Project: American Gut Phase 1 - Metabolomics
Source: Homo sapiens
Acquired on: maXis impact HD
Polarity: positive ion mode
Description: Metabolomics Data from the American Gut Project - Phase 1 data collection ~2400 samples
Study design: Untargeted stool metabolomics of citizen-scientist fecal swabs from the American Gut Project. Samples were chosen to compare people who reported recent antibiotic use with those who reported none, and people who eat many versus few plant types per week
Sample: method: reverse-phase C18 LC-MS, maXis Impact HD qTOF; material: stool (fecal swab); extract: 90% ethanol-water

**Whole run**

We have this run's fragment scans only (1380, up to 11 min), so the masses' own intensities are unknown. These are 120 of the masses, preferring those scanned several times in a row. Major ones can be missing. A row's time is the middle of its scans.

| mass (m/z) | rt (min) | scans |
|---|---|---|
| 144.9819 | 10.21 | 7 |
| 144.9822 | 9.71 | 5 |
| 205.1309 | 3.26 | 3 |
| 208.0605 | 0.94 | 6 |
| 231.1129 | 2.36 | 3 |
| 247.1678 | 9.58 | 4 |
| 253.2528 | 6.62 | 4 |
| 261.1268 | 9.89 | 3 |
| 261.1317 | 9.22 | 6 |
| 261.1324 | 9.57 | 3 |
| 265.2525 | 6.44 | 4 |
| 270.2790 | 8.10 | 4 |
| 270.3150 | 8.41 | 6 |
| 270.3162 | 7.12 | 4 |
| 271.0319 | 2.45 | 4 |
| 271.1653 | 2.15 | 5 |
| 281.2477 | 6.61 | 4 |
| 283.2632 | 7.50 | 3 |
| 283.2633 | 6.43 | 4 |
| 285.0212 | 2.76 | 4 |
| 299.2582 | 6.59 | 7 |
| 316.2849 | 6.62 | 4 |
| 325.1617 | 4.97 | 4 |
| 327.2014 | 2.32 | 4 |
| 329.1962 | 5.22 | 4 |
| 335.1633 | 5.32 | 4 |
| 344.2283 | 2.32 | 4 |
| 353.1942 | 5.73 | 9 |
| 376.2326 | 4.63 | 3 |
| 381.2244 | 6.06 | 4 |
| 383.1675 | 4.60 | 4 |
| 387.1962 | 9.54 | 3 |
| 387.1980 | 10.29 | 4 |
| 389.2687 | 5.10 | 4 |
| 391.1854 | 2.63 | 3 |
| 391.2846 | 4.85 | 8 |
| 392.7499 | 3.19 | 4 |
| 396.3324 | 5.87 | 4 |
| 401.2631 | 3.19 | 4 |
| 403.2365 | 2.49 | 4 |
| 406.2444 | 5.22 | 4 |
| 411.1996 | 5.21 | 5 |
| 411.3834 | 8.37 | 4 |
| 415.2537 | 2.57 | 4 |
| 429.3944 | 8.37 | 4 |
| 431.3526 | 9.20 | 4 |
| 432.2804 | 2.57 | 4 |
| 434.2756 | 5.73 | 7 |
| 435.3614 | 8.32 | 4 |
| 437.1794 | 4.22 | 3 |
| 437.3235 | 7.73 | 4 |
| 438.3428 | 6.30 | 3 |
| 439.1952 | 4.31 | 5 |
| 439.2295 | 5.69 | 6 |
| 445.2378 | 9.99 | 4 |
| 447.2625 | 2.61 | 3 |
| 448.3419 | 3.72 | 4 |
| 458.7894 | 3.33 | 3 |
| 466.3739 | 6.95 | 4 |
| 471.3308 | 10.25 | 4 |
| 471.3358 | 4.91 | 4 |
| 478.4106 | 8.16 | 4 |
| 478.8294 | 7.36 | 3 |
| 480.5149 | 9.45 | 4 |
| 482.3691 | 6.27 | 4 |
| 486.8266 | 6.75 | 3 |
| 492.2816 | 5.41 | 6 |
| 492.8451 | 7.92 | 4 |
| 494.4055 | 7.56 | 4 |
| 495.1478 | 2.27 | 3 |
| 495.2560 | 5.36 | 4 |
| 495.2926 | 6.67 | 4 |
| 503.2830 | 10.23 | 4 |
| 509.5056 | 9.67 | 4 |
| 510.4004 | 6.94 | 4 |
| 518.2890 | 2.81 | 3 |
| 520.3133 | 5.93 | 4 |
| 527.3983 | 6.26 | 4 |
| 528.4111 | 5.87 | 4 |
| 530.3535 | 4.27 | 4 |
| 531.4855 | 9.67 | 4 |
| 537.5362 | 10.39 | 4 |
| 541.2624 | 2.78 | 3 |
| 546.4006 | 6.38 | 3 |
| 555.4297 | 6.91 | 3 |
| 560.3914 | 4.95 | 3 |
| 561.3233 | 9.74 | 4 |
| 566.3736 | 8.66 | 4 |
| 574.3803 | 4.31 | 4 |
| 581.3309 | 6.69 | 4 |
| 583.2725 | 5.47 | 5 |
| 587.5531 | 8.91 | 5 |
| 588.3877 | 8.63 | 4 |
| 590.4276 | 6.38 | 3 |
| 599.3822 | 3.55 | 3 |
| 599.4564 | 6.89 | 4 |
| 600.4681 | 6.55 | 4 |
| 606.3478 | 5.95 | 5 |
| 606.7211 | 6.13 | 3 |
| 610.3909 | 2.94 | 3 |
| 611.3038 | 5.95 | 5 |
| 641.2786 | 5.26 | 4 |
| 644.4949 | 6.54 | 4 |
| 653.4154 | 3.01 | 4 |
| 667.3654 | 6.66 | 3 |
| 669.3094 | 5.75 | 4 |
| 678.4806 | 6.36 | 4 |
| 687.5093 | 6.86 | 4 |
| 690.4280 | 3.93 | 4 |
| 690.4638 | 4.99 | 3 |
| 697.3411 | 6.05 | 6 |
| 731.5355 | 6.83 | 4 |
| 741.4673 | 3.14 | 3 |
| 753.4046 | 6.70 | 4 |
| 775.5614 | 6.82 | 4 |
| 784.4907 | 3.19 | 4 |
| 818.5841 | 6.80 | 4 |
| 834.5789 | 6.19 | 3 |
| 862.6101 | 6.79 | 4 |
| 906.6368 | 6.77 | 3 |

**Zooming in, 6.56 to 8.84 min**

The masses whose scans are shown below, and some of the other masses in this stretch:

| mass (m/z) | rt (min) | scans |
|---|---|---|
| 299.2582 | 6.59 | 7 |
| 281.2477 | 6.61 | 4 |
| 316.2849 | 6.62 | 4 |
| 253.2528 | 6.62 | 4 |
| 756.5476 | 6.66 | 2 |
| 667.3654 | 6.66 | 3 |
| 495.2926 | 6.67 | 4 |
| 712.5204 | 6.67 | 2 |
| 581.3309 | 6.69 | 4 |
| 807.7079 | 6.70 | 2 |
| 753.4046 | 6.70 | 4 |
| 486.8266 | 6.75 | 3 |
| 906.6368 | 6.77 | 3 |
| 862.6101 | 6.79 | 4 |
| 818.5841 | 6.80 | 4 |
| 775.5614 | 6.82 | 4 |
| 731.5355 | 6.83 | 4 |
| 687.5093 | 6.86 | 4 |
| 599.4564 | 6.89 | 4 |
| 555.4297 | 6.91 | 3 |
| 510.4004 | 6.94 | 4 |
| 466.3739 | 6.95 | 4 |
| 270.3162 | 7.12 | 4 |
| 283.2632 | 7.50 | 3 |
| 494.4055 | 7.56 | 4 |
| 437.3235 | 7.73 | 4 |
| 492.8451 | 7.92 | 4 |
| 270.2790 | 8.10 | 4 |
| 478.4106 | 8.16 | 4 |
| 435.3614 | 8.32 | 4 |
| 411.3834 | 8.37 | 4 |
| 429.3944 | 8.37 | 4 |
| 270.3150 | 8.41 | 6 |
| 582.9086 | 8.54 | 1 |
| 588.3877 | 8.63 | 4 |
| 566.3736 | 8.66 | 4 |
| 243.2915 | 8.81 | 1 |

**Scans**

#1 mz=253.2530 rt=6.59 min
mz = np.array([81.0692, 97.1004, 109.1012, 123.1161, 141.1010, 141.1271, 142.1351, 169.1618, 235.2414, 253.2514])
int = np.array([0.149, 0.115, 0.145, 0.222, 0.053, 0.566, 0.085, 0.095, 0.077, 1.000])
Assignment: Likely formula C17H32O ([M+H]+, ion C17H33O+). Confidence 0.87.
Peak formulas, by exact mass: 253.2514 C17H33O+ (precursor); 235.2414 C17H31+ (loss of H2O); 141.1271 C9H17O+; 123.1161 C9H15+; 109.1012 C8H13+; 97.1004 C7H13+; 81.0692 C6H9+

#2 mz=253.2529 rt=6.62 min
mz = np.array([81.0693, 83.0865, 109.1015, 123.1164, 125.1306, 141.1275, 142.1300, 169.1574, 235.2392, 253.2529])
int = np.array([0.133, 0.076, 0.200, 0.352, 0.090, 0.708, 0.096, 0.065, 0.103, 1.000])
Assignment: Tentative composition C17H33O+. This scan alone may not settle the call. Confidence 0.86.
Peak formulas, by exact mass: 253.2529 C17H33O+ (precursor); 169.1574 C11H21O+ (loss of C6H12); 141.1275 C9H17O+; 123.1164 C9H15+; 109.1015 C8H13+; 81.0693 C6H9+

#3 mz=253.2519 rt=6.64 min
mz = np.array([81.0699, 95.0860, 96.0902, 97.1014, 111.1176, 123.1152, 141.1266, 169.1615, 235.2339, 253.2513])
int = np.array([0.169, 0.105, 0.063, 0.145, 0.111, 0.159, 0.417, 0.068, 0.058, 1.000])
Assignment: Tentative composition C17H33O+. This scan alone may not settle the call. Confidence 0.86.
Peak formulas, by exact mass: 253.2513 C17H33O+ (precursor); 141.1266 C9H17O+; 111.1176 C8H15+; 97.1014 C7H13+; 95.0860 C7H11+; 81.0699 C6H9+

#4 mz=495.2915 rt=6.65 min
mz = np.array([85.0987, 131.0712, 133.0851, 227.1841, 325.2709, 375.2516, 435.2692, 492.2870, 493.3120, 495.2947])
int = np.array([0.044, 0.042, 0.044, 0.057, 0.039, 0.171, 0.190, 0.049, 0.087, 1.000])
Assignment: Tentative composition C25H44NaO8+. This scan alone may not settle the call.

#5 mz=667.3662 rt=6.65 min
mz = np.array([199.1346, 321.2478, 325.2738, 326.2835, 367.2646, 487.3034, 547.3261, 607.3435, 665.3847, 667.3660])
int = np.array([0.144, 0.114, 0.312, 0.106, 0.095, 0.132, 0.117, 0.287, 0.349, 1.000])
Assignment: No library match. Formula: undetermined. Mass differences fit C2H4O2 to 607.3435, C6H12O6 to 487.3034.

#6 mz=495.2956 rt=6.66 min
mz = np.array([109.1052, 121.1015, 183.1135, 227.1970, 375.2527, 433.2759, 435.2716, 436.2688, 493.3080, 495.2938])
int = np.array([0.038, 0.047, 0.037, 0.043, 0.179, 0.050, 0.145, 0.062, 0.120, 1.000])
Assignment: Tentative composition C25H44NaO8+. This scan alone may not settle the call.

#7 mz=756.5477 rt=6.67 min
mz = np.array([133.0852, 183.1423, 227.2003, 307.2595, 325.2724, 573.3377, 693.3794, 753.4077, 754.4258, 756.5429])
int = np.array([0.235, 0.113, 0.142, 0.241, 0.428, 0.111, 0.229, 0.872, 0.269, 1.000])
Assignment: Tentative composition C38H78NO13+. This scan alone may not settle the call.

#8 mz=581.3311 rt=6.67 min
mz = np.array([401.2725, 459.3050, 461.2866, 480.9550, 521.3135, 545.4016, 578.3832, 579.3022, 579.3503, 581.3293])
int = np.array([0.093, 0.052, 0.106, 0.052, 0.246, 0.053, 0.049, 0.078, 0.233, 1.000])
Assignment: Tentative composition C31H49O10+. This scan alone may not settle the call.

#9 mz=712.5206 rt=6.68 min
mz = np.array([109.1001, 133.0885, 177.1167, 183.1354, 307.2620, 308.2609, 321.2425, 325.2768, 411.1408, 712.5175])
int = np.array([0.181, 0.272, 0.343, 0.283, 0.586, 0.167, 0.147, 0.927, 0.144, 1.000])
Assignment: Tentative composition C36H74NO12+. This scan alone may not settle the call. Confidence 0.73.
Peak formulas, by exact mass: 712.5175 C36H74NO12+ (precursor); 325.2768 C23H35N+•; 321.2425 C20H33O3+; 307.2620 C20H35O2+; 109.1001 C8H13+

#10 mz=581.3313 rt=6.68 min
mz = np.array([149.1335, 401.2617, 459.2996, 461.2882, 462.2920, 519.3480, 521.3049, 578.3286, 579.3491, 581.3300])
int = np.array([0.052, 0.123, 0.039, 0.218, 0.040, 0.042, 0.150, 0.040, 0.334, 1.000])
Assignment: Tentative composition C31H49O10+. This scan alone may not settle the call.

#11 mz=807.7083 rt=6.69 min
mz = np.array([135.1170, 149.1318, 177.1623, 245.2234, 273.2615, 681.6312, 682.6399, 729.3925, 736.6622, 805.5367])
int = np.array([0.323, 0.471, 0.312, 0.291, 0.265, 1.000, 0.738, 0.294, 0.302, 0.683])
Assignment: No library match. Formula: undetermined. Low-mass fragments fit 149.1318 C11H17+, 135.1170 C10H15+.

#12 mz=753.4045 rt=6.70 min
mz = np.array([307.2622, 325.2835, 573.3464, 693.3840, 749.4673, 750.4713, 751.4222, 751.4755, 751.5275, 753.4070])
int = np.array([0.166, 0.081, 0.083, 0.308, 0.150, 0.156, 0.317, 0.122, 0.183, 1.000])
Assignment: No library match. Formula: undetermined. Mass differences fit C2H4O2 to 693.3840.

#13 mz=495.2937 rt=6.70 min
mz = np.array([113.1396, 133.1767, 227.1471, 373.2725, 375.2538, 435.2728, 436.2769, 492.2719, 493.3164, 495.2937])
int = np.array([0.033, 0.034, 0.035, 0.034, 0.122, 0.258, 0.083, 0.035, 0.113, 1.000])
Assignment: Tentative composition C25H44NaO8+. This scan alone may not settle the call. Confidence 0.83.
Peak formulas, by exact mass: 495.2937 C25H44NaO8+ (precursor); 375.2538 C23H35O4+

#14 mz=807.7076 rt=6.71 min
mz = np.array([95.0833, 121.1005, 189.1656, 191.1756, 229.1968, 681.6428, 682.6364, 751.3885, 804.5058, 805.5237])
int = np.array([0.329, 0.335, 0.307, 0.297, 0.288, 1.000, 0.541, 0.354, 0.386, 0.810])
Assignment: Tentative composition C50H95O7+. Much of the strong signal is not assigned to this ion.

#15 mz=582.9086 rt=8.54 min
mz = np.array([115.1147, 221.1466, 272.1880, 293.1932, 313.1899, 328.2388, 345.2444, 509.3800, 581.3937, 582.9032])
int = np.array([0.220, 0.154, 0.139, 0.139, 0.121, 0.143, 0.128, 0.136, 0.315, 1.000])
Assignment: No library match. Formula: undetermined.

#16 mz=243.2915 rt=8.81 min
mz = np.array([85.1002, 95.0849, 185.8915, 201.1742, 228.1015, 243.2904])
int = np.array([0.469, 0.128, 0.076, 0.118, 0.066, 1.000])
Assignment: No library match. Formula: undetermined.

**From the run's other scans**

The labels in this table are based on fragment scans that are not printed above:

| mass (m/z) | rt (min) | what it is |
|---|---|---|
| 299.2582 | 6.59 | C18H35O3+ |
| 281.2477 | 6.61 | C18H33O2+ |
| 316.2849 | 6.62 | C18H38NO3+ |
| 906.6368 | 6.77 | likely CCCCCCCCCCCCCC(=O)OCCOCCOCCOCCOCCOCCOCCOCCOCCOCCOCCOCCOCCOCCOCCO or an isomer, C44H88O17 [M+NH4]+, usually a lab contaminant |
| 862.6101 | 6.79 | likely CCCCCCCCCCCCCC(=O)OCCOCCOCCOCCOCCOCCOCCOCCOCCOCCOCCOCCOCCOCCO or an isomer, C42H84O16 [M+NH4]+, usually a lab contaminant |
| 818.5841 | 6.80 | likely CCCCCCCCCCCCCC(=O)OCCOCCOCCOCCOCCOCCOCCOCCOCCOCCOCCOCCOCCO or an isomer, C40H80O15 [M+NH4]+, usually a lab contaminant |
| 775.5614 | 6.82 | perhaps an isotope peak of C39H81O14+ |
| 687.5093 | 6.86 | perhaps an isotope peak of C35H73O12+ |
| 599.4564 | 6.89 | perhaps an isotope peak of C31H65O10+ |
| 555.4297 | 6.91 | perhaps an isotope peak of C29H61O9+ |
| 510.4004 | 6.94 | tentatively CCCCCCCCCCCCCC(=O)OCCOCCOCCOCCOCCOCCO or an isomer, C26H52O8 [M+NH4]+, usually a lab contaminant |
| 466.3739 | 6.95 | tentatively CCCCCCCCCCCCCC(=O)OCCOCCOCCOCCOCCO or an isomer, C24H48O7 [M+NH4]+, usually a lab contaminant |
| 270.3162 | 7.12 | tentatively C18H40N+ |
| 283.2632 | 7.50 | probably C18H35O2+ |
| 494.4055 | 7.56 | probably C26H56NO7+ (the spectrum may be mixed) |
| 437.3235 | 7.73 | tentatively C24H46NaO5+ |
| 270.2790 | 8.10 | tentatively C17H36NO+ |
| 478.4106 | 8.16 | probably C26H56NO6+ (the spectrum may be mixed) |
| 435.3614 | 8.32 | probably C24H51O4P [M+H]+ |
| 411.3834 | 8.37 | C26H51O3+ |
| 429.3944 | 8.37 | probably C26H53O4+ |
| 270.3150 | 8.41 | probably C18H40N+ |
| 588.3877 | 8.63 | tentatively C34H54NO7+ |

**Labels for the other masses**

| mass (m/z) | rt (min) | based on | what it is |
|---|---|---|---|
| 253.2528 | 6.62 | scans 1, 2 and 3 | probably C17H32O [M+H]+ |
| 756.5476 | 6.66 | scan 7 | tentatively C38H78NO13+ |
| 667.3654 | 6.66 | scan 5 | not assigned |
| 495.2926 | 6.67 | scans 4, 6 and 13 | tentatively C25H44NaO8+ |
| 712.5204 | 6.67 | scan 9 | tentatively C36H74NO12+ |
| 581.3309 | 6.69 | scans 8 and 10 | tentatively C31H49O10+ |
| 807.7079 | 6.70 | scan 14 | tentatively C50H95O7+ (the spectrum may be mixed) |
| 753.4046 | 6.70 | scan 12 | not assigned |
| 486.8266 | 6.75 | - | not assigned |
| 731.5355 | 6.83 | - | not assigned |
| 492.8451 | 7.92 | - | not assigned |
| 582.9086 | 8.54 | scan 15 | not assigned |
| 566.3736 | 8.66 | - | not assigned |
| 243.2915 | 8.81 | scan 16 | not assigned |